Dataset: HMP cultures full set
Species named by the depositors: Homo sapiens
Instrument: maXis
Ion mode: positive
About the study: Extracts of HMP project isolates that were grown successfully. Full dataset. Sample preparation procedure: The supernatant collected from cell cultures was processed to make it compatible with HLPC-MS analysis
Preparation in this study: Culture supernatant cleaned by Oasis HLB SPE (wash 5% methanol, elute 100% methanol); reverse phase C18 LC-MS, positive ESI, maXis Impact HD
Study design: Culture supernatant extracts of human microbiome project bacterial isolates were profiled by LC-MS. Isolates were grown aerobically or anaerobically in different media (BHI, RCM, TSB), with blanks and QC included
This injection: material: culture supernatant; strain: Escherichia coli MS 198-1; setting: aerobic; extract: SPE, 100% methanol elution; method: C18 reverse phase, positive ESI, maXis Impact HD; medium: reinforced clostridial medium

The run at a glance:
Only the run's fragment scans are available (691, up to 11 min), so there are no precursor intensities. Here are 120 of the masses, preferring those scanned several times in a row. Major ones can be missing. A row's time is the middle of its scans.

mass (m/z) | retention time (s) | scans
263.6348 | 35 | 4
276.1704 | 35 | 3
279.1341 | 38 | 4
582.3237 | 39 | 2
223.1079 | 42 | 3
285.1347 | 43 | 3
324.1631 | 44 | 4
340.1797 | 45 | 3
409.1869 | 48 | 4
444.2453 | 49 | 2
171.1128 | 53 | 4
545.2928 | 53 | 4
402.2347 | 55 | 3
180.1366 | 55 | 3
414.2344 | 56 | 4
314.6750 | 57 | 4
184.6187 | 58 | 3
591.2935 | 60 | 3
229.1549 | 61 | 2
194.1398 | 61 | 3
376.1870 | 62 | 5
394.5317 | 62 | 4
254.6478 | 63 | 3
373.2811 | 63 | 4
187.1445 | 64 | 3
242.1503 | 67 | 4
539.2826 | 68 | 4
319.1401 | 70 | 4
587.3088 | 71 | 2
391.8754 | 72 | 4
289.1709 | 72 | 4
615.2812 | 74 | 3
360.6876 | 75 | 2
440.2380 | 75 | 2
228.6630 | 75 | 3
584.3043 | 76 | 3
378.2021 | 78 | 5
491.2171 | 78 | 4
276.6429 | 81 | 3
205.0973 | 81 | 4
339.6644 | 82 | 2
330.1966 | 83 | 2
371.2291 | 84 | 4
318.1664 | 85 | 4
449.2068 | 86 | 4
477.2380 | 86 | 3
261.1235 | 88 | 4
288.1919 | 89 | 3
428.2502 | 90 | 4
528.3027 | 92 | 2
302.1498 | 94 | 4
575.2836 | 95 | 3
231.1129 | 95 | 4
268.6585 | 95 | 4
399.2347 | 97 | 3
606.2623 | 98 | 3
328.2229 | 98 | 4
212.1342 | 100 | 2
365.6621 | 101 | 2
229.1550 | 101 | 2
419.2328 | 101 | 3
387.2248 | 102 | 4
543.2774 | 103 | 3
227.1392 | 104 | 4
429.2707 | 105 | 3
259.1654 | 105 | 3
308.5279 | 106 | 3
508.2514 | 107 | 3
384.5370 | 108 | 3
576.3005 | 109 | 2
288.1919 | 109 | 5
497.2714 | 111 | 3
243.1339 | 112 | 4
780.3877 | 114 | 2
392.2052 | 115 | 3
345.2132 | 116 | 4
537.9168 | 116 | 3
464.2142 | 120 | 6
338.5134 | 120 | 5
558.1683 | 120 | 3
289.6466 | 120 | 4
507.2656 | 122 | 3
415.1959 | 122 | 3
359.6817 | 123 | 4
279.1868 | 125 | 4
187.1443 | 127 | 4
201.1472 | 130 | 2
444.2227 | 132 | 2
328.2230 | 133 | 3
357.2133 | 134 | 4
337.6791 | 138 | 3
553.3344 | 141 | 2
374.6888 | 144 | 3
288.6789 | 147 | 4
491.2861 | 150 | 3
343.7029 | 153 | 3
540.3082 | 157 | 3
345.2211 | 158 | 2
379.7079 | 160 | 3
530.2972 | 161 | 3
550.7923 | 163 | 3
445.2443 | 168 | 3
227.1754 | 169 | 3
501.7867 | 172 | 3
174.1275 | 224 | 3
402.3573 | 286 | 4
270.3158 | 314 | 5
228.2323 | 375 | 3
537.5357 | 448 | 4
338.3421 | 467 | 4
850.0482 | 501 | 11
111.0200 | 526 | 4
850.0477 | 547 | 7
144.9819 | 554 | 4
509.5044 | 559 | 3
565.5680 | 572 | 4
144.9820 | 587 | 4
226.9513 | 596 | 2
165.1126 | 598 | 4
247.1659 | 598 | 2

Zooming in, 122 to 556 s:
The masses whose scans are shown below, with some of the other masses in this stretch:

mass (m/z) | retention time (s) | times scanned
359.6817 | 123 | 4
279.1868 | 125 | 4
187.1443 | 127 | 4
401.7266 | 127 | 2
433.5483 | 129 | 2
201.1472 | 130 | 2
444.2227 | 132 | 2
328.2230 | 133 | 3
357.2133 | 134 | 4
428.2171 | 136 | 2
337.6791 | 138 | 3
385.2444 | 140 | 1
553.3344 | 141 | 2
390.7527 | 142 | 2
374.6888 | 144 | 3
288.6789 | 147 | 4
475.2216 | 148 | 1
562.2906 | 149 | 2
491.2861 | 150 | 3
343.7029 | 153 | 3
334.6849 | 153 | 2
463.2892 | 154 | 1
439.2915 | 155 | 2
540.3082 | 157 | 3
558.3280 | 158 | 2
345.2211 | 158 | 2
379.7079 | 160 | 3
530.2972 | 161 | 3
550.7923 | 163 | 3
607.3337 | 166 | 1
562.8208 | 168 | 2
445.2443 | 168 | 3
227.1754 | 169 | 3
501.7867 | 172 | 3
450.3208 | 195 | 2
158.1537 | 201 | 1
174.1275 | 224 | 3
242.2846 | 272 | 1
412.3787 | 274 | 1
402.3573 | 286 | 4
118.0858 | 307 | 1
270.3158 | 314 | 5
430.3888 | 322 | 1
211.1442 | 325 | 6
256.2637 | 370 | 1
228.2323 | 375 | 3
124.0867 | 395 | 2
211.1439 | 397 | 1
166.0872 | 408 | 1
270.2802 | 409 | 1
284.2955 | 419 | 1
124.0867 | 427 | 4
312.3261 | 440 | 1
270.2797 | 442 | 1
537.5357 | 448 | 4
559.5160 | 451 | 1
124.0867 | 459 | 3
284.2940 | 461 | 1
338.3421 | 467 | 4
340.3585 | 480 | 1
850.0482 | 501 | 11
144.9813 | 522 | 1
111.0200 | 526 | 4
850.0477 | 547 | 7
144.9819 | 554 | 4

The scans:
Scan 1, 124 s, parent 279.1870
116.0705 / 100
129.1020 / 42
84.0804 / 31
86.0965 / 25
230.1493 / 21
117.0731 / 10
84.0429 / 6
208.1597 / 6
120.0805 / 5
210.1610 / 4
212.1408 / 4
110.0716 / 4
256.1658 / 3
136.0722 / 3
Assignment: Ion formula probably C19H23N2+. A better scan would help confirm this. Some main peaks are unassigned, so the spectrum may be mixed.

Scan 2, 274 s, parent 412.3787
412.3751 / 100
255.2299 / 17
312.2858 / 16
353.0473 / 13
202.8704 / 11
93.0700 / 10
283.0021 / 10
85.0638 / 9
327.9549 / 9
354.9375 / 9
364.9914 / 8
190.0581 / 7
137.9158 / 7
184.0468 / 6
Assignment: Ion formula probably C25H50NO3+.

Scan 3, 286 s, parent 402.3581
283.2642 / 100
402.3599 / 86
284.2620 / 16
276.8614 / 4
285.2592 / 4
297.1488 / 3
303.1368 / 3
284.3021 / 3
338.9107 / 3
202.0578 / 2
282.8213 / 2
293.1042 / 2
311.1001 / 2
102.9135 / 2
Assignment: Composition C23H48NO4+; not identified further. A better scan would help confirm this.
Peak formulas, by exact mass:
  m/z 402.3599 C23H48NO4+ (precursor)
  m/z 283.2642 C18H35O2+

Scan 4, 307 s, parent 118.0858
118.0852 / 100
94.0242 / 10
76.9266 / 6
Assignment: Composition C5H12NO2+; not identified further. A better scan would help confirm this.

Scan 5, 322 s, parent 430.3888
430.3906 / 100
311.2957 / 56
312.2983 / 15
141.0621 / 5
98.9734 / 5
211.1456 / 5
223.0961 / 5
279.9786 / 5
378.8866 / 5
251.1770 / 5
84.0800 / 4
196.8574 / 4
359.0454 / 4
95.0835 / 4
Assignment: Ion formula probably C25H52NO4+.
Peak formulas, by exact mass:
  m/z 430.3906 C25H52NO4+ (precursor)
  m/z 311.2957 C20H39O2+
  m/z 84.0800 C5H10N+

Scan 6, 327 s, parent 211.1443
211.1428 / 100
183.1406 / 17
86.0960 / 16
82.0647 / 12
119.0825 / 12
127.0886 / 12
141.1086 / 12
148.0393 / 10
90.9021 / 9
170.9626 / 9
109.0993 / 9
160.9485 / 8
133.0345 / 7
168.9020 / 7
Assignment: Ion formula probably C11H19N2O2+.

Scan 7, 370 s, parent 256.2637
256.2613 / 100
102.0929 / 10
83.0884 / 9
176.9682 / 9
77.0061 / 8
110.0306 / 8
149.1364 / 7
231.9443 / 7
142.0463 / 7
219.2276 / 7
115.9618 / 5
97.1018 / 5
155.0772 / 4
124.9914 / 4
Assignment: Ion formula probably C16H34NO+. A better scan would help confirm this.

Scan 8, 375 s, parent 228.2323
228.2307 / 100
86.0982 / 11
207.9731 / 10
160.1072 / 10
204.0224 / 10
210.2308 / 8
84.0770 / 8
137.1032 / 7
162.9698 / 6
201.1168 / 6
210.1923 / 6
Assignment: Composition C14H30NO+; not identified further. A better scan would help confirm this.

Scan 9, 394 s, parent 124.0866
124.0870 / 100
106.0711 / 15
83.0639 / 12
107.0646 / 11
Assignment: Composition C6H10N3+; not identified further. A better scan would help confirm this.

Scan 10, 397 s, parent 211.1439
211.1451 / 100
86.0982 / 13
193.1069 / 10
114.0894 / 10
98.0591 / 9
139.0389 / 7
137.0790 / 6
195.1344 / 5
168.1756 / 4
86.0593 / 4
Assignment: Likely formula C11H18N2O2 ([M+H]+, ion C11H19N2O2+).

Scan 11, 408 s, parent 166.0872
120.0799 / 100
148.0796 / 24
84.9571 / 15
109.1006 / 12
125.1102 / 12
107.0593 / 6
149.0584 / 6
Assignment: Ion formula probably C9H12NO2+. A better scan would help confirm this.
Peak formulas, by exact mass:
  m/z 149.0584 C9H9O2+ loss of NH3
Chance of each structure:
  Phenylalanine, NC(Cc1ccccc1)C(=O)O as [M+H]+: 0.16
  Cinnamic acid, O=C(O)C=Cc1ccccc1 as [M+NH4]+: 0.03
  something else: 0.81

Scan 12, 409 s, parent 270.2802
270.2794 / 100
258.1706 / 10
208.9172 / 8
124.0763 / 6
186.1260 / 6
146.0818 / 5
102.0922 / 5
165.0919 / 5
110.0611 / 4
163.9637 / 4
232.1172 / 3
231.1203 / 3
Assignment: Composition C17H36NO+; not identified further. A better scan would help confirm this.

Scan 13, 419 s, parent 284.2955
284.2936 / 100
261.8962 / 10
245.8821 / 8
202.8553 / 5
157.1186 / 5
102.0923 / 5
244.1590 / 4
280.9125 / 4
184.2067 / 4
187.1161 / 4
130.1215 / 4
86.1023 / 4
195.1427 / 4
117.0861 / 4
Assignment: Ion formula probably C18H38NO+.

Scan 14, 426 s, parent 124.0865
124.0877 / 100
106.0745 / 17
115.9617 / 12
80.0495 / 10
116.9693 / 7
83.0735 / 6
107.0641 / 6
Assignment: Ion formula probably C6H10N3+.

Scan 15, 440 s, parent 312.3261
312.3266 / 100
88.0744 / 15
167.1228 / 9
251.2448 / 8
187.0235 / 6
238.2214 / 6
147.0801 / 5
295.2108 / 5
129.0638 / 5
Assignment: Ion formula probably C20H42NO+.

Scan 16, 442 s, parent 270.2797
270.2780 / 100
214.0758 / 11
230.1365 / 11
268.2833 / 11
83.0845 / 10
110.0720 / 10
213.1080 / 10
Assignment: Composition C17H36NO+; not identified further. A better scan would help confirm this.

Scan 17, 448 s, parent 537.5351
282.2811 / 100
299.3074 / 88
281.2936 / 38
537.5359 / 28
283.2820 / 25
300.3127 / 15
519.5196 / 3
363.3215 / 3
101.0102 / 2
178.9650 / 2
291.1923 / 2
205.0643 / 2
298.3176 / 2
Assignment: Composition C34H69N2O2+; not identified further. A better scan would help confirm this.

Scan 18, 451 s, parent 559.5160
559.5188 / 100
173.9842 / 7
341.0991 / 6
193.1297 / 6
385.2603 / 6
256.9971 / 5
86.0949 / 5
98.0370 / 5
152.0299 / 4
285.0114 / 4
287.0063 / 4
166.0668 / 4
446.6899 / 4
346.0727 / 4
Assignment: Composition C34H68N2NaO2+; not identified further. Another ion of the same compound would help confirm this.

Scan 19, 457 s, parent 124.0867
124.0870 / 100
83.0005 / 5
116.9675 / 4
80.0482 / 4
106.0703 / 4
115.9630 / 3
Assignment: Ion formula probably C6H10N3+.

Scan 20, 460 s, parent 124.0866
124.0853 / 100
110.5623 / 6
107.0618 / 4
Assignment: Composition C6H10N3+; not identified further. A better scan would help confirm this.

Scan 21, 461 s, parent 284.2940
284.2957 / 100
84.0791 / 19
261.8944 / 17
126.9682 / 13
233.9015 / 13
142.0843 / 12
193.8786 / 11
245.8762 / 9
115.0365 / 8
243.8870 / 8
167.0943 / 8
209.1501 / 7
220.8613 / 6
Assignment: Composition C18H38NO+; not identified further.

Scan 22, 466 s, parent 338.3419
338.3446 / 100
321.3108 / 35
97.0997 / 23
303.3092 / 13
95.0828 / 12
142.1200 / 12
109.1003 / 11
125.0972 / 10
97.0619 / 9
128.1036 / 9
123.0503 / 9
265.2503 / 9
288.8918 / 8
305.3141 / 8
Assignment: By mass alone: 97.0997 C7H13+.

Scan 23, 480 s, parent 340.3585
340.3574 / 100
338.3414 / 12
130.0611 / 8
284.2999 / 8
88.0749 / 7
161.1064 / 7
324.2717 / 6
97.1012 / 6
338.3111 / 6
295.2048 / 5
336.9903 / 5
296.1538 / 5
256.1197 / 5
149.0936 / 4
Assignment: Ion formula probably C22H46NO+. A better scan would help confirm this.

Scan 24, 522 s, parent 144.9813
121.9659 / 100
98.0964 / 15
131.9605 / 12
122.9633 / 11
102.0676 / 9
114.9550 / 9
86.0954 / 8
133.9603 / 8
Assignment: Ion formula probably C2H7ClO3P+. A better scan would help confirm this. Some main peaks are unassigned, so the spectrum may be mixed.

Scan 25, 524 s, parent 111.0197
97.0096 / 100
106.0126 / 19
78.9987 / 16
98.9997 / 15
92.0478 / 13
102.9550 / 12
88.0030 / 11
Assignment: Ion formula probably C2H8O3P+. A better scan would help confirm this. Some main peaks are unassigned, so the spectrum may be mixed.

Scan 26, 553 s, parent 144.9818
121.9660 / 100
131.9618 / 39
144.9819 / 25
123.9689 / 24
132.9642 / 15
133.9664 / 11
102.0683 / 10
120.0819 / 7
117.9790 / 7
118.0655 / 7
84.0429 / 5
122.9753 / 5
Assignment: Likely inorganic or metal-containing ion.

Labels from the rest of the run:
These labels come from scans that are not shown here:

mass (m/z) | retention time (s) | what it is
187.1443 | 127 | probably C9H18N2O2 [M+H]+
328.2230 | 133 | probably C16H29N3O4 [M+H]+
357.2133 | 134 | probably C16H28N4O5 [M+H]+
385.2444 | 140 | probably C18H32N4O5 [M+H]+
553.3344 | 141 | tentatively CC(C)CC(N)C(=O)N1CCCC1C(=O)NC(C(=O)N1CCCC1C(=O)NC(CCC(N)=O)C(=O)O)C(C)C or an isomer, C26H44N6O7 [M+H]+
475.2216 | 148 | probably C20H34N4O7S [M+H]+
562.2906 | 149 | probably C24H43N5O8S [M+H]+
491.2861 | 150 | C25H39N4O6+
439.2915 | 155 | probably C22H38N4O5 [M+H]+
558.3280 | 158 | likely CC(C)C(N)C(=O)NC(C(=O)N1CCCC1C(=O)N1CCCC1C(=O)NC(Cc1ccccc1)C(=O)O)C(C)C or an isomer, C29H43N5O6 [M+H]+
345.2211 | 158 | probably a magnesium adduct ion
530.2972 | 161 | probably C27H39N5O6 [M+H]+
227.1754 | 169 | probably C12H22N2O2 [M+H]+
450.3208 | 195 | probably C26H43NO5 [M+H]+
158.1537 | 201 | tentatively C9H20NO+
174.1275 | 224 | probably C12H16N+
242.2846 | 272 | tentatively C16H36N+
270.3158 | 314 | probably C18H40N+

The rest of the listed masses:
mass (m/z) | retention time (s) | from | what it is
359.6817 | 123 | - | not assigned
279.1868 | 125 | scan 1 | tentatively C19H23N2+ (the spectrum may be mixed)
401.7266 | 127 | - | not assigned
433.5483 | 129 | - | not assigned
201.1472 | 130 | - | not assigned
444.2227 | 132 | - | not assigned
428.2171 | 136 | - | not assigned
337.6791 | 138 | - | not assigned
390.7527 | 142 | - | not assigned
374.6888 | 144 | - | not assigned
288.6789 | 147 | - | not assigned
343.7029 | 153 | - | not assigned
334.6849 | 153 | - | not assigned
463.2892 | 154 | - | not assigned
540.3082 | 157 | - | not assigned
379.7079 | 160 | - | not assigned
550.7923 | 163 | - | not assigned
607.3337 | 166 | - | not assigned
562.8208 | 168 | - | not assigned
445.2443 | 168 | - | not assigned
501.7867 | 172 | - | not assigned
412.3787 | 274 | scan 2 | tentatively C25H50NO3+
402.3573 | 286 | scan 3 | probably C23H48NO4+
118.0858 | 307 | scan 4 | probably C5H12NO2+
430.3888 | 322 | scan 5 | tentatively C25H52NO4+
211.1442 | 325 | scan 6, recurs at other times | tentatively C11H19N2O2+ (perhaps background, or a peak's tail)
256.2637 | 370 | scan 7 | tentatively C16H34NO+
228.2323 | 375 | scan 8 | probably C14H30NO+
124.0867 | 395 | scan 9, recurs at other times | probably C6H10N3+ (perhaps background, or a peak's tail)
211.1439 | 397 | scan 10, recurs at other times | probably C11H18N2O2 [M+H]+ (perhaps background, or a peak's tail)
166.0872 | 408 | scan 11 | tentatively C9H12NO2+
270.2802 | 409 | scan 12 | probably C17H36NO+
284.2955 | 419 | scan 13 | tentatively C18H38NO+
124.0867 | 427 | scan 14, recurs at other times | tentatively C6H10N3+ (perhaps background, or a peak's tail)
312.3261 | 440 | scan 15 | tentatively C20H42NO+
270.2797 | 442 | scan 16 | probably C17H36NO+
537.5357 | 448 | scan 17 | probably C34H69N2O2+
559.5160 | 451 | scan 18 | probably C34H68N2NaO2+
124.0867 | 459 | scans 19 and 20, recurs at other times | tentatively C6H10N3+ (perhaps background, or a peak's tail)
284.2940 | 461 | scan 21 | probably C18H38NO+
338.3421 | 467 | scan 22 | not assigned
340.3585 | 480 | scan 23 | tentatively C22H46NO+
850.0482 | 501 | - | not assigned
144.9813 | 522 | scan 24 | tentatively C2H7ClO3P+ (the spectrum may be mixed)
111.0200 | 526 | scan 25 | tentatively C2H8O3P+ (the spectrum may be mixed)
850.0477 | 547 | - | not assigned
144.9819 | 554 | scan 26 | probably an inorganic or metal-containing ion